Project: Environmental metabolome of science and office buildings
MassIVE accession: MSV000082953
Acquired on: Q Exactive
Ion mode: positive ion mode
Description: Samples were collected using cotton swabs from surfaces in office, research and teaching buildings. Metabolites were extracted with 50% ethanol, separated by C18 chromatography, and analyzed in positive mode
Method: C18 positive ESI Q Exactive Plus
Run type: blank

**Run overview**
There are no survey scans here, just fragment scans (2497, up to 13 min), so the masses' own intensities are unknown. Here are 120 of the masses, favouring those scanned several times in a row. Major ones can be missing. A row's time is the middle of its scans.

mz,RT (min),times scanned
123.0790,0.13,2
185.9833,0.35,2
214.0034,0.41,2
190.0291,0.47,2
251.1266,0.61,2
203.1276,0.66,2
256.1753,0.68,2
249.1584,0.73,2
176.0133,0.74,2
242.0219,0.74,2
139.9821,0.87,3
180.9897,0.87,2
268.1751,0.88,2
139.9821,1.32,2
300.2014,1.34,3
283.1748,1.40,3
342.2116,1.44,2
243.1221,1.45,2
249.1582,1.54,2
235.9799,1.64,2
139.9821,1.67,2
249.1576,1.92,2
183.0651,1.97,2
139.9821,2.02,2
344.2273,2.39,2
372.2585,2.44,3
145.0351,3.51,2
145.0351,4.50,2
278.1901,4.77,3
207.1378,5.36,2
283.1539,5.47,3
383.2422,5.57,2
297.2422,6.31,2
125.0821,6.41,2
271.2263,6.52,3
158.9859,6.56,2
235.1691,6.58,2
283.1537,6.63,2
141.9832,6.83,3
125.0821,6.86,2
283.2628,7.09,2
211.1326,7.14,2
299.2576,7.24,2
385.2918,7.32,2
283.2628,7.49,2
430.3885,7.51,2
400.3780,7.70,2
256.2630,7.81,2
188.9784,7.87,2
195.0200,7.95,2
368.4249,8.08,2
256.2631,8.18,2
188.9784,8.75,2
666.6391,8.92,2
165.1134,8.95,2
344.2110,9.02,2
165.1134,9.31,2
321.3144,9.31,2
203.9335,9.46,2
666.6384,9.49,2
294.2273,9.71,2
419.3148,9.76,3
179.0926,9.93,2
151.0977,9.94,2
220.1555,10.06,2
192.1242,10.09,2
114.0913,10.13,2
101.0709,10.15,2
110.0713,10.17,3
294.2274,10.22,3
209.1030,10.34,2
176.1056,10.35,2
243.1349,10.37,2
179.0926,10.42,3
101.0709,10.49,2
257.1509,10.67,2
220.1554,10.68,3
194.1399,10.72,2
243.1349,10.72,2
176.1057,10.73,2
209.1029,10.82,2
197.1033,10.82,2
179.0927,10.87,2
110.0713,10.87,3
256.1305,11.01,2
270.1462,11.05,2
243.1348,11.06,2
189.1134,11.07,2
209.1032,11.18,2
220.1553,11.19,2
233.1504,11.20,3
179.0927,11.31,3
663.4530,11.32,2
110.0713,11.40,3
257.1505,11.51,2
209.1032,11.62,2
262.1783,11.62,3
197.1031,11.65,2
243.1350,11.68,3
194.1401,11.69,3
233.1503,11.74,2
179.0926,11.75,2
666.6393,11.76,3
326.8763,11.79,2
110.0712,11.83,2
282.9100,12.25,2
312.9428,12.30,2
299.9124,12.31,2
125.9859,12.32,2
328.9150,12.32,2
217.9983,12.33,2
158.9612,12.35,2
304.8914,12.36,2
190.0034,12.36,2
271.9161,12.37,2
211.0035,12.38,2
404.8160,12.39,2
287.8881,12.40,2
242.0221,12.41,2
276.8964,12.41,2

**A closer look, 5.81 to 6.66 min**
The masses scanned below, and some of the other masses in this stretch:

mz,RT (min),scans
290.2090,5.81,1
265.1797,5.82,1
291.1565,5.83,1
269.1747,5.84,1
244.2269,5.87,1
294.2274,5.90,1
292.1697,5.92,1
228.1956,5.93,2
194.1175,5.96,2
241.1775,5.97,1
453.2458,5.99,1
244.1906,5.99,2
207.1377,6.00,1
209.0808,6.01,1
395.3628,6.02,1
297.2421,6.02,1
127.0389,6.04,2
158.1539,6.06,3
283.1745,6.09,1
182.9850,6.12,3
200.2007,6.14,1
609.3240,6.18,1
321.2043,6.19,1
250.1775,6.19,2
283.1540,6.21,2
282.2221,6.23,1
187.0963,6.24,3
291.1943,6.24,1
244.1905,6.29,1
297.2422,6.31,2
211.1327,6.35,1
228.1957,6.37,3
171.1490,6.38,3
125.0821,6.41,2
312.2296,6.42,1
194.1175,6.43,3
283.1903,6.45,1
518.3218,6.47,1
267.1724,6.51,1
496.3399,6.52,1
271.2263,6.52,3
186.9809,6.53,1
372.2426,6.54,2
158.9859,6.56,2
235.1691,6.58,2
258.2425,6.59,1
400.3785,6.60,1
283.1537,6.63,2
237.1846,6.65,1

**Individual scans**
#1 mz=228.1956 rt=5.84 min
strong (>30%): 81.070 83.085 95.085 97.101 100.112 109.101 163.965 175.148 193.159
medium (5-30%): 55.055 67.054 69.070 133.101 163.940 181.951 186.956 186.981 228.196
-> Ion formula C13H26NO2+; adduct and structure open. Confidence 1.00.
Fragment ions:
- m/z 55.055 C4H7+
- m/z 67.054 C5H7+
- m/z 69.070 C5H9+
- m/z 81.070 C6H9+
- m/z 83.085 C6H11+
- m/z 95.085 C7H11+
- m/z 97.101 C7H13+
- m/z 100.112 C6H14N+
- m/z 109.101 C8H13+
- m/z 133.101 C10H13+
- m/z 175.148 C13H19+
- m/z 193.159 C13H21O+
- m/z 228.196 precursor

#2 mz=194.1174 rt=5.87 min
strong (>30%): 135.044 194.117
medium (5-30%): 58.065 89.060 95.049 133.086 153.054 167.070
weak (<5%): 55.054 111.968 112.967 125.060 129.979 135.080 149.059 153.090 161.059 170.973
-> C11H16NO2+; most likely C11H15NO2 as [M+H]+. No structure assigned. Confidence 0.92.
Fragment ions:
- m/z 55.054 C4H7+
- m/z 58.065 C3H8N+
- m/z 95.049 C6H7O+
- m/z 125.060 C7H9O2+
- m/z 135.044 C8H7O2+
- m/z 135.080 C9H11O+
- m/z 149.059 C9H9O2+
- m/z 153.090 C9H13O2+
- m/z 194.117 precursor
Ranked candidates for C11H15NO2 [M+H]+:
- CNC(C)Cc1cccc(C(=O)O)c1 (in silico) (0.08)
- 4-[2-(methylamino)propyl]benzoic acid, CNC(C)Cc1ccc(C(=O)O)cc1 (0.06)
- none of these (0.86)

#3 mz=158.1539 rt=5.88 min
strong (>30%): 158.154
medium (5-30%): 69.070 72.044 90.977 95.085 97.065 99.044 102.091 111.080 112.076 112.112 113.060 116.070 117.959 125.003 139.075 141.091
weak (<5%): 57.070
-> C9H20NO+; most likely C9H19NO as [M+H]+. No structure assigned.

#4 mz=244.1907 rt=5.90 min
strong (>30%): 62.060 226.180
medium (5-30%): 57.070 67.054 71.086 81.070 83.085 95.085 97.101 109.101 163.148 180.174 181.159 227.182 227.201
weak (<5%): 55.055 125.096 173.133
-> C13H26NO3+; most likely C13H25NO3 as [M+H]+. No structure assigned. Confidence 0.84.
Fragment ions:
- m/z 55.055 C4H7+
- m/z 57.070 C4H9+
- m/z 62.060 C2H8NO+
- m/z 67.054 C5H7+
- m/z 71.086 C5H11+
- m/z 81.070 C6H9+
- m/z 83.085 C6H11+
- m/z 95.085 C7H11+
- m/z 97.101 C7H13+
- m/z 109.101 C8H13+
- m/z 125.096 C8H13O+
- m/z 163.148 C12H19+
- m/z 173.133 C13H17+
- m/z 180.174 C12H22N+
- m/z 181.159 C12H21O+
- m/z 226.180 C13H24NO2+

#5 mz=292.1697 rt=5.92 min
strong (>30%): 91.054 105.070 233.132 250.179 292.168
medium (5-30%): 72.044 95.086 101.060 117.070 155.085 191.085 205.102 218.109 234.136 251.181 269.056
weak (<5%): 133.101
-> C20H22NO+; most likely C20H21NO as [M+H]+. No structure assigned. Confidence 0.95. Likely class: Dibenzocycloheptenes.
Fragment ions:
- m/z 72.044 C3H6NO+
- m/z 91.054 C7H7+
- m/z 95.086 C7H11+
- m/z 105.070 C8H9+
- m/z 117.070 C9H9+
- m/z 133.101 C10H13+
- m/z 155.085 C12H11+
- m/z 191.085 C15H11+
- m/z 205.102 C16H13+
- m/z 233.132 C18H17+
- m/z 292.168 precursor

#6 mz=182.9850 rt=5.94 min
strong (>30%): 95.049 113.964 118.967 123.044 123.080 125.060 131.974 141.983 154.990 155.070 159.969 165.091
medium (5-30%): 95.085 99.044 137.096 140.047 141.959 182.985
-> Probably not a sample metabolite as such: iron adduct ion, FeC5H7N2O2+. A better scan would help confirm this. Confidence 0.92.

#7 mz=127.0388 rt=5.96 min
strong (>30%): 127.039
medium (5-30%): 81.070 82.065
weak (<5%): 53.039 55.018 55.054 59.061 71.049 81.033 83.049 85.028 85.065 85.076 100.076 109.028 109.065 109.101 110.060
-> Ion formula C6H7O3+; adduct and structure open.

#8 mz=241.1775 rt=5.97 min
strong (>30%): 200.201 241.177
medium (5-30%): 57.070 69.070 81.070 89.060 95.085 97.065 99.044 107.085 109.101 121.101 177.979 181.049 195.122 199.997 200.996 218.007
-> Ion formula C12H26NaO3+; adduct and structure open. This ion alone may not settle the call.

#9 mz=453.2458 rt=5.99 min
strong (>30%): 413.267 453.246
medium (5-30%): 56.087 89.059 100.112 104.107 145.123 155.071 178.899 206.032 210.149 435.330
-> Fragments with one fitting formula: 155.071 C8H11O3+, 104.107 C5H14NO+, 100.112 C6H14N+, 89.059 C4H9O2+. Possible markers: 104.107 (choline), 89.059 (polyethylene glycol unit).

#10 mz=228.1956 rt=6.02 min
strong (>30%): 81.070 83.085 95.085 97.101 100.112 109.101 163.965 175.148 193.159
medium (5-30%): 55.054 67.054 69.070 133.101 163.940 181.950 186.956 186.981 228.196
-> Ion formula C13H26NO2+; adduct and structure open. Confidence 1.00.
Fragment ions:
- m/z 55.054 C4H7+
- m/z 67.054 C5H7+
- m/z 69.070 C5H9+
- m/z 81.070 C6H9+
- m/z 83.085 C6H11+
- m/z 95.085 C7H11+
- m/z 97.101 C7H13+
- m/z 100.112 C6H14N+
- m/z 109.101 C8H13+
- m/z 133.101 C10H13+
- m/z 175.148 C13H19+
- m/z 193.159 C13H21O+
- m/z 228.196 precursor

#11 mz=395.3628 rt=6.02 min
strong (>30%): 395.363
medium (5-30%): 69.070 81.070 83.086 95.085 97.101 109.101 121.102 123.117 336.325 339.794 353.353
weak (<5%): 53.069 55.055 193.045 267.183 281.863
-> Ion formula C24H47N2O2+; adduct and structure open. Confidence 0.95.
Fragment ions:
- m/z 55.055 C4H7+
- m/z 69.070 C5H9+
- m/z 81.070 C6H9+
- m/z 83.086 C6H11+
- m/z 95.085 C7H11+
- m/z 97.101 C7H13+
- m/z 109.101 C8H13+
- m/z 121.102 C9H13+
- m/z 123.117 C9H15+
- m/z 336.325 C22H42NO+
- m/z 353.353 C22H45N2O+
- m/z 395.363 precursor

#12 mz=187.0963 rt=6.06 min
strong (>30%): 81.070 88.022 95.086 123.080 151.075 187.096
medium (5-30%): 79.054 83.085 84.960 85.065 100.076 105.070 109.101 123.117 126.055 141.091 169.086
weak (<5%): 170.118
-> C9H15O4+; most likely C9H14O4 as [M+H]+. No structure assigned. Confidence 0.91.
Fragment ions:
- m/z 79.054 C6H7+
- m/z 81.070 C6H9+
- m/z 83.085 C6H11+
- m/z 85.065 C5H9O+
- m/z 95.086 C7H11+
- m/z 105.070 C8H9+
- m/z 109.101 C8H13+
- m/z 123.080 C8H11O+
- m/z 141.091 C8H13O2+
- m/z 151.075 C9H11O2+
- m/z 169.086 C9H13O3+
- m/z 187.096 precursor

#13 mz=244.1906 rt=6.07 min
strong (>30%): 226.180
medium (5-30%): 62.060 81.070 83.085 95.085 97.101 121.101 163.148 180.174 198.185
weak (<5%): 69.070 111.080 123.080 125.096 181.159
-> C13H26NO3+; most likely C13H25NO3 as [M+H]+. No structure assigned. Confidence 0.95. Likely class: Fatty Acyls.
Fragment ions:
- m/z 62.060 C2H8NO+
- m/z 69.070 C5H9+
- m/z 81.070 C6H9+
- m/z 83.085 C6H11+
- m/z 95.085 C7H11+
- m/z 97.101 C7H13+
- m/z 111.080 C7H11O+
- m/z 121.101 C9H13+
- m/z 123.080 C8H11O+
- m/z 125.096 C8H13O+
- m/z 163.148 C12H19+
- m/z 180.174 C12H22N+
- m/z 181.159 C12H21O+
- m/z 198.185 C12H24NO+
- m/z 226.180 C13H24NO2+
Ranked candidates for C13H25NO3 [M+H]+:
- 13-amino-13-oxotridecanoic acid, NC(=O)CCCCCCCCCCCC(=O)O (in silico) (0.21)
- none of these (0.79)

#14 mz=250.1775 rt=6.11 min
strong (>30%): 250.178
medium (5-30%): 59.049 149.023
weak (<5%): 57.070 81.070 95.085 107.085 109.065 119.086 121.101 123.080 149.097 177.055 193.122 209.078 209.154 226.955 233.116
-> Ion formula C13H25NNaO2+; adduct and structure open. This ion alone may not settle the call. Confidence 0.96.
Fragment ions:
- m/z 57.070 C4H9+
- m/z 59.049 C3H7O+
- m/z 81.070 C6H9+
- m/z 95.085 C7H11+
- m/z 107.085 C8H11+
- m/z 109.065 C7H9O+
- m/z 119.086 C9H11+
- m/z 121.101 C9H13+
- m/z 123.080 C8H11O+
- m/z 149.097 C10H13O+
- m/z 250.178 precursor

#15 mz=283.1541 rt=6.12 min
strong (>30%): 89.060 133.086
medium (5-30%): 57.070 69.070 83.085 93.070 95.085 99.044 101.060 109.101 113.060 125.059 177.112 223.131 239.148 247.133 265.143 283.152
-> C15H23O5+; most likely C15H22O5 as [M+H]+. No structure assigned. Confidence 0.87.
Fragment ions:
- m/z 57.070 C4H9+
- m/z 69.070 C5H9+
- m/z 83.085 C6H11+
- m/z 89.060 C4H9O2+
- m/z 93.070 C7H9+
- m/z 95.085 C7H11+
- m/z 99.044 C5H7O2+
- m/z 101.060 C5H9O2+
- m/z 109.101 C8H13+
- m/z 113.060 C6H9O2+
- m/z 125.059 C7H9O2+
- m/z 133.086 C6H13O3+
- m/z 177.112 C8H17O4+
- m/z 247.133 C15H19O3+
- m/z 265.143 C15H21O4+
- m/z 283.152 precursor

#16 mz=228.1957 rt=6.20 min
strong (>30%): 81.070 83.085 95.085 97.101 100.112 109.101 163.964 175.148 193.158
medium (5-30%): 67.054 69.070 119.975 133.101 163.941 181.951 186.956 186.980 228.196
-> Ion formula C13H26NO2+; adduct and structure open. Confidence 1.00.
Fragment ions:
- m/z 67.054 C5H7+
- m/z 69.070 C5H9+
- m/z 81.070 C6H9+
- m/z 83.085 C6H11+
- m/z 95.085 C7H11+
- m/z 97.101 C7H13+
- m/z 100.112 C6H14N+
- m/z 109.101 C8H13+
- m/z 133.101 C10H13+
- m/z 175.148 C13H19+
- m/z 193.158 C13H21O+
- m/z 228.196 precursor

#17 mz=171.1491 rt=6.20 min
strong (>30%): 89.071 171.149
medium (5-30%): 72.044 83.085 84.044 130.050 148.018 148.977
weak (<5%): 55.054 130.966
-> C9H19N2O+; most likely C9H18N2O as [M+H]+. No structure assigned. Confidence 0.90.
Fragment ions:
- m/z 55.054 C4H7+
- m/z 72.044 C3H6NO+
- m/z 83.085 C6H11+
- m/z 84.044 C4H6NO+
- m/z 89.071 C3H9N2O+
- m/z 171.149 precursor
Ranked candidates for C9H18N2O [M+H]+:
- 3-Cyclohexyl-1,1-dimethylurea, CN(C)C(=O)NC1CCCCC1 (0.14)
- none of these (0.86)

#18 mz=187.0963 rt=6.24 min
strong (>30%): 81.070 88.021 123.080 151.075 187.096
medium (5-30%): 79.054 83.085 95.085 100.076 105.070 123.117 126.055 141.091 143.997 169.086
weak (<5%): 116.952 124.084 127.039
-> C9H15O4+; most likely C9H14O4 as [M+H]+. No structure assigned. Confidence 0.91.
Fragment ions:
- m/z 79.054 C6H7+
- m/z 81.070 C6H9+
- m/z 83.085 C6H11+
- m/z 95.085 C7H11+
- m/z 105.070 C8H9+
- m/z 123.080 C8H11O+
- m/z 127.039 C6H7O3+
- m/z 141.091 C8H13O2+
- m/z 151.075 C9H11O2+
- m/z 169.086 C9H13O3+
- m/z 187.096 precursor

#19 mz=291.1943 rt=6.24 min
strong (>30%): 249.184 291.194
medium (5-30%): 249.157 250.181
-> Ion formula C18H27O3+; adduct and structure open. Confidence 0.98.
Fragment ions:
- m/z 249.184 C16H25O2+
- m/z 291.194 precursor

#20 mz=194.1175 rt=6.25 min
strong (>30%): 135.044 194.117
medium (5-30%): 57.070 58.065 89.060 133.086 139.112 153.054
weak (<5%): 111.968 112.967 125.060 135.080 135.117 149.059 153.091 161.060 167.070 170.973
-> C11H16NO2+; most likely C11H15NO2 as [M+H]+. No structure assigned. Confidence 0.90.
Fragment ions:
- m/z 57.070 C4H9+
- m/z 58.065 C3H8N+
- m/z 125.060 C7H9O2+
- m/z 135.044 C8H7O2+
- m/z 135.080 C9H11O+
- m/z 135.117 C10H15+
- m/z 139.112 C9H15O+
- m/z 149.059 C9H9O2+
- m/z 153.091 C9H13O2+
- m/z 194.117 precursor
Ranked candidates for C11H15NO2 [M+H]+:
- 3,4-Methylenedioxy-N-methylamphetamine (MDMA), CNC(C)Cc1ccc2c(c1)OCO2 (0.07)
- 1,3-Benzodioxolylbutanamine, CCC(N)Cc1ccc2c(c1)OCO2 (0.04)
- none of these (0.89)

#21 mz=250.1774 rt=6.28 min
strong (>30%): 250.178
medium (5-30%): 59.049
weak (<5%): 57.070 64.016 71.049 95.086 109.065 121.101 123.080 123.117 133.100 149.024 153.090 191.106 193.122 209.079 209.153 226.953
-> Ion formula C13H25NNaO2+; adduct and structure open. This ion alone may not settle the call. Confidence 0.98.
Fragment ions:
- m/z 57.070 C4H9+
- m/z 59.049 C3H7O+
- m/z 64.016 C2H3NNa+
- m/z 71.049 C4H7O+
- m/z 95.086 C7H11+
- m/z 109.065 C7H9O+
- m/z 121.101 C9H13+
- m/z 123.080 C8H11O+
- m/z 123.117 C9H15+
- m/z 133.100 C10H13+
- m/z 153.090 C9H13O2+
- m/z 209.153 C13H21O2+
- m/z 250.178 precursor

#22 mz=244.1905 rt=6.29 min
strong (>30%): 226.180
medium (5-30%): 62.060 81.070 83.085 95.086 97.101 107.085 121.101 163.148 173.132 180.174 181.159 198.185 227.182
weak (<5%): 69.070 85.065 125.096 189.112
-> C13H26NO3+; most likely C13H25NO3 as [M+H]+. No structure assigned. Confidence 0.96. Likely class: Fatty Acyls.
Fragment ions:
- m/z 62.060 C2H8NO+
- m/z 69.070 C5H9+
- m/z 81.070 C6H9+
- m/z 83.085 C6H11+
- m/z 85.065 C5H9O+
- m/z 95.086 C7H11+
- m/z 97.101 C7H13+
- m/z 107.085 C8H11+
- m/z 121.101 C9H13+
- m/z 125.096 C8H13O+
- m/z 163.148 C12H19+
- m/z 173.132 C13H17+
- m/z 180.174 C12H22N+
- m/z 181.159 C12H21O+
- m/z 198.185 C12H24NO+
- m/z 226.180 C13H24NO2+
Ranked candidates for C13H25NO3 [M+H]+:
- 13-amino-13-oxotridecanoic acid, NC(=O)CCCCCCCCCCCC(=O)O (in silico) (0.21)
- none of these (0.79)

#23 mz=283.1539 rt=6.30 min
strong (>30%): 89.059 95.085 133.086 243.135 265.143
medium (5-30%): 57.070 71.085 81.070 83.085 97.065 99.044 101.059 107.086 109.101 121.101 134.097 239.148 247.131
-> C15H23O5+; most likely C15H22O5 as [M+H]+. No structure assigned. Confidence 0.94.
Fragment ions:
- m/z 57.070 C4H9+
- m/z 71.085 C5H11+
- m/z 81.070 C6H9+
- m/z 83.085 C6H11+
- m/z 89.059 C4H9O2+
- m/z 95.085 C7H11+
- m/z 97.065 C6H9O+
- m/z 99.044 C5H7O2+
- m/z 101.059 C5H9O2+
- m/z 107.086 C8H11+
- m/z 109.101 C8H13+
- m/z 121.101 C9H13+
- m/z 133.086 C6H13O3+
- m/z 265.143 C15H21O4+

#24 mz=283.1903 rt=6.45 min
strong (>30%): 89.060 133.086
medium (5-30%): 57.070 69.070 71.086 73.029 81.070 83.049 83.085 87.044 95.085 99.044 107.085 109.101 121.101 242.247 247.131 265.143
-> C16H27O4+; most likely C16H26O4 as [M+H]+. No structure assigned. Confidence 0.90.
Fragment ions:
- m/z 57.070 C4H9+
- m/z 69.070 C5H9+
- m/z 71.086 C5H11+
- m/z 73.029 C3H5O2+
- m/z 81.070 C6H9+
- m/z 83.049 C5H7O+
- m/z 83.085 C6H11+
- m/z 87.044 C4H7O2+
- m/z 95.085 C7H11+
- m/z 99.044 C5H7O2+
- m/z 107.085 C8H11+
- m/z 109.101 C8H13+
- m/z 121.101 C9H13+

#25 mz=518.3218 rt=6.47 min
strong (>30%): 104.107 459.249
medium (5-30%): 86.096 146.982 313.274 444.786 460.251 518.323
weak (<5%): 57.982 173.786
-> Lipid LPC 16:0 (C24H50NO7P, [M+Na]+), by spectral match. (lysophosphatidylcholine).
Fragment ions:
- m/z 86.096 C5H12N+
- m/z 104.107 C5H14NO+
- m/z 146.982 C2H5NaO4P+
- m/z 313.274 C19H37O3+
- m/z 459.249 C21H41NaO7P+
- m/z 518.323 precursor

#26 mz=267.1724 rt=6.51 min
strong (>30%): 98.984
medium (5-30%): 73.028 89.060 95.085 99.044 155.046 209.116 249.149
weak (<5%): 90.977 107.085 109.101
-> C12H28O4P+; most likely C12H27O4P as [M+H]+. No structure assigned. Confidence 0.99.
Fragment ions:
- m/z 95.085 C7H11+
- m/z 98.984 H4O4P+
- m/z 107.085 C8H11+
- m/z 109.101 C8H13+
- m/z 155.046 C4H12O4P+
Ranked candidates for C12H27O4P [M+H]+:
- Tributyl phosphate, CCCCOP(=O)(OCCCC)OCCCC (0.13)
- none of these (0.87)

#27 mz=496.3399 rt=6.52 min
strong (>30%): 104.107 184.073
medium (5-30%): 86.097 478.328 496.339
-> Elutes with scan 25, and together they fit one molecule, C24H50NO7P, as [M+Na]+ there and [M+H]+ here. LPC 16:0, C24H50NO7P, [M+H]+; lysophosphatidylcholine by its class-specific fragments.
Fragment ions:
- m/z 86.097 C5H12N+
- m/z 104.107 C5H14NO+
- m/z 184.073 C5H15NO4P+
- m/z 478.328 C24H49NO6P+
- m/z 496.339 precursor

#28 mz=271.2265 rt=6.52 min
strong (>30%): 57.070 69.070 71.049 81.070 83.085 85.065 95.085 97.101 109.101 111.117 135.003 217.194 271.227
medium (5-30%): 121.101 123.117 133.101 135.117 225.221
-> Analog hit: 8-hydroxy-8-(3-octyloxiran-2-yl)octanoic acid | CCCCCCCCC1OC1C(O)CCCCCCC(=O)O | [M+H-H2O]+ | delta -26.0157 | -C2H2. Ion formula C16H31O3+. Treat the relationship as a lead only.
Fragment ions:
- m/z 57.070 C4H9+
- m/z 69.070 C5H9+
- m/z 71.049 C4H7O+
- m/z 81.070 C6H9+
- m/z 83.085 C6H11+
- m/z 85.065 C5H9O+
- m/z 95.085 C7H11+
- m/z 97.101 C7H13+
- m/z 109.101 C8H13+
- m/z 111.117 C8H15+
- m/z 121.101 C9H13+
- m/z 123.117 C9H15+
- m/z 133.101 C10H13+
- m/z 135.117 C10H15+
- m/z 217.194 C16H25+
- m/z 225.221 C15H29O+
- m/z 271.227 precursor

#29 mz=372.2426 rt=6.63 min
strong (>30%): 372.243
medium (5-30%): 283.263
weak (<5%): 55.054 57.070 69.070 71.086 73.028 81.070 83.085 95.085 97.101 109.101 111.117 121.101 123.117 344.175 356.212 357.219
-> Fragments with one fitting formula: 123.117 C9H15+, 121.101 C9H13+, 111.117 C8H15+, 109.101 C8H13+, 97.101 C7H13+, 95.085 C7H11+, 83.085 C6H11+, 81.070 C6H9+, 73.028 C3H5O2+, 71.086 C5H11+, 69.070 C5H9+, 57.070 C4H9+, 55.054 C4H7+.

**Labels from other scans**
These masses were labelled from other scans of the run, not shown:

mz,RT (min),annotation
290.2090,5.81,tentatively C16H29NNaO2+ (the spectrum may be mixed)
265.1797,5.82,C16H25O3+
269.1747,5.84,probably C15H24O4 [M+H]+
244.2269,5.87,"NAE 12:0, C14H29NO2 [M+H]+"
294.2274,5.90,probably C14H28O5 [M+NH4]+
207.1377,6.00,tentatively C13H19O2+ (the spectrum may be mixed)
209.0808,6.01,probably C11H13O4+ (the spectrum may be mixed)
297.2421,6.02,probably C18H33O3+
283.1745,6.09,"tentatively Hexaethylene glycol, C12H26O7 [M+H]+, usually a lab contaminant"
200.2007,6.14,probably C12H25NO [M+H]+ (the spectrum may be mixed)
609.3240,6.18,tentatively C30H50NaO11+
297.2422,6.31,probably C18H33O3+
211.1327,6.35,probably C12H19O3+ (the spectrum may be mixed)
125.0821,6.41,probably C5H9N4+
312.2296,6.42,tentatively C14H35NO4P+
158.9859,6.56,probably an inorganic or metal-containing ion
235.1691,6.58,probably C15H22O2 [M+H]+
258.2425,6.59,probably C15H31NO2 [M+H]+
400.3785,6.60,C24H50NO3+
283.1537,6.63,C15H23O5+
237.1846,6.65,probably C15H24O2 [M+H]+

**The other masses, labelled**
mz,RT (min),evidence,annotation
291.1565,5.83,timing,probably [M+Na]+ of the molecule that gives 269.1747 (C15H24O4)
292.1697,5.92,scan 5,probably C20H21NO [M+H]+
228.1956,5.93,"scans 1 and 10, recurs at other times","C13H26NO2+ (perhaps background, or a peak's tail)"
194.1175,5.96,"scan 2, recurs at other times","probably C11H15NO2 [M+H]+ (perhaps background, or a peak's tail)"
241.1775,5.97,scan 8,probably C12H26NaO3+
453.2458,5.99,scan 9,not assigned
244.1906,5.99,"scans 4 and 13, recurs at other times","probably C13H25NO3 [M+H]+ (perhaps background, or a peak's tail)"
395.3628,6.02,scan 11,C24H47N2O2+
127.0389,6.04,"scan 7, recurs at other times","probably C6H7O3+ (perhaps background, or a peak's tail)"
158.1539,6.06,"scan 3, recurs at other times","probably C9H19NO [M+H]+ (perhaps background, or a peak's tail)"
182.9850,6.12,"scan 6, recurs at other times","probably an iron adduct ion (perhaps background, or a peak's tail)"
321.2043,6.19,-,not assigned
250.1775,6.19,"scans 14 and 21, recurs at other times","probably C13H25NNaO2+ (perhaps background, or a peak's tail)"
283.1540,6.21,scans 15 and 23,probably C15H22O5 [M+H]+
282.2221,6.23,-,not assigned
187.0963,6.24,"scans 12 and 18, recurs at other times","probably C9H14O4 [M+H]+ (perhaps background, or a peak's tail)"
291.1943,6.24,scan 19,C18H27O3+
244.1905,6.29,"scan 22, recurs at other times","probably C13H25NO3 [M+H]+ (perhaps background, or a peak's tail)"
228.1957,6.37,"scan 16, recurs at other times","C13H26NO2+ (perhaps background, or a peak's tail)"
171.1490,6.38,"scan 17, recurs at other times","probably C9H18N2O [M+H]+ (perhaps background, or a peak's tail)"
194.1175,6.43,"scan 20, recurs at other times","probably C11H15NO2 [M+H]+ (perhaps background, or a peak's tail)"
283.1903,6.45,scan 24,probably C16H26O4 [M+H]+
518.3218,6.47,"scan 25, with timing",probably [M+Na]+ of the molecule that gives 496.3399 (LPC 16:0)
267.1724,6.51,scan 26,probably C12H27O4P [M+H]+
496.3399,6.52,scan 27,"LPC 16:0, C24H50NO7P [M+H]+"
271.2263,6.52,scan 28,C16H31O3+
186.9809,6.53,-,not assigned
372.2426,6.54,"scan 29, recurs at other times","not assigned (perhaps background, or a peak's tail)"

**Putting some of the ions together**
- At 5.84 min, 2 masses probably come from one molecule, C15H24O4: 269.1747 [M+H]+ and 291.1565 [M+Na]+.
- At 6.52 min, 2 masses probably come from one molecule, LPC 16:0 (C24H50NO7P): 496.3399 [M+H]+ and 518.3218 [M+Na]+.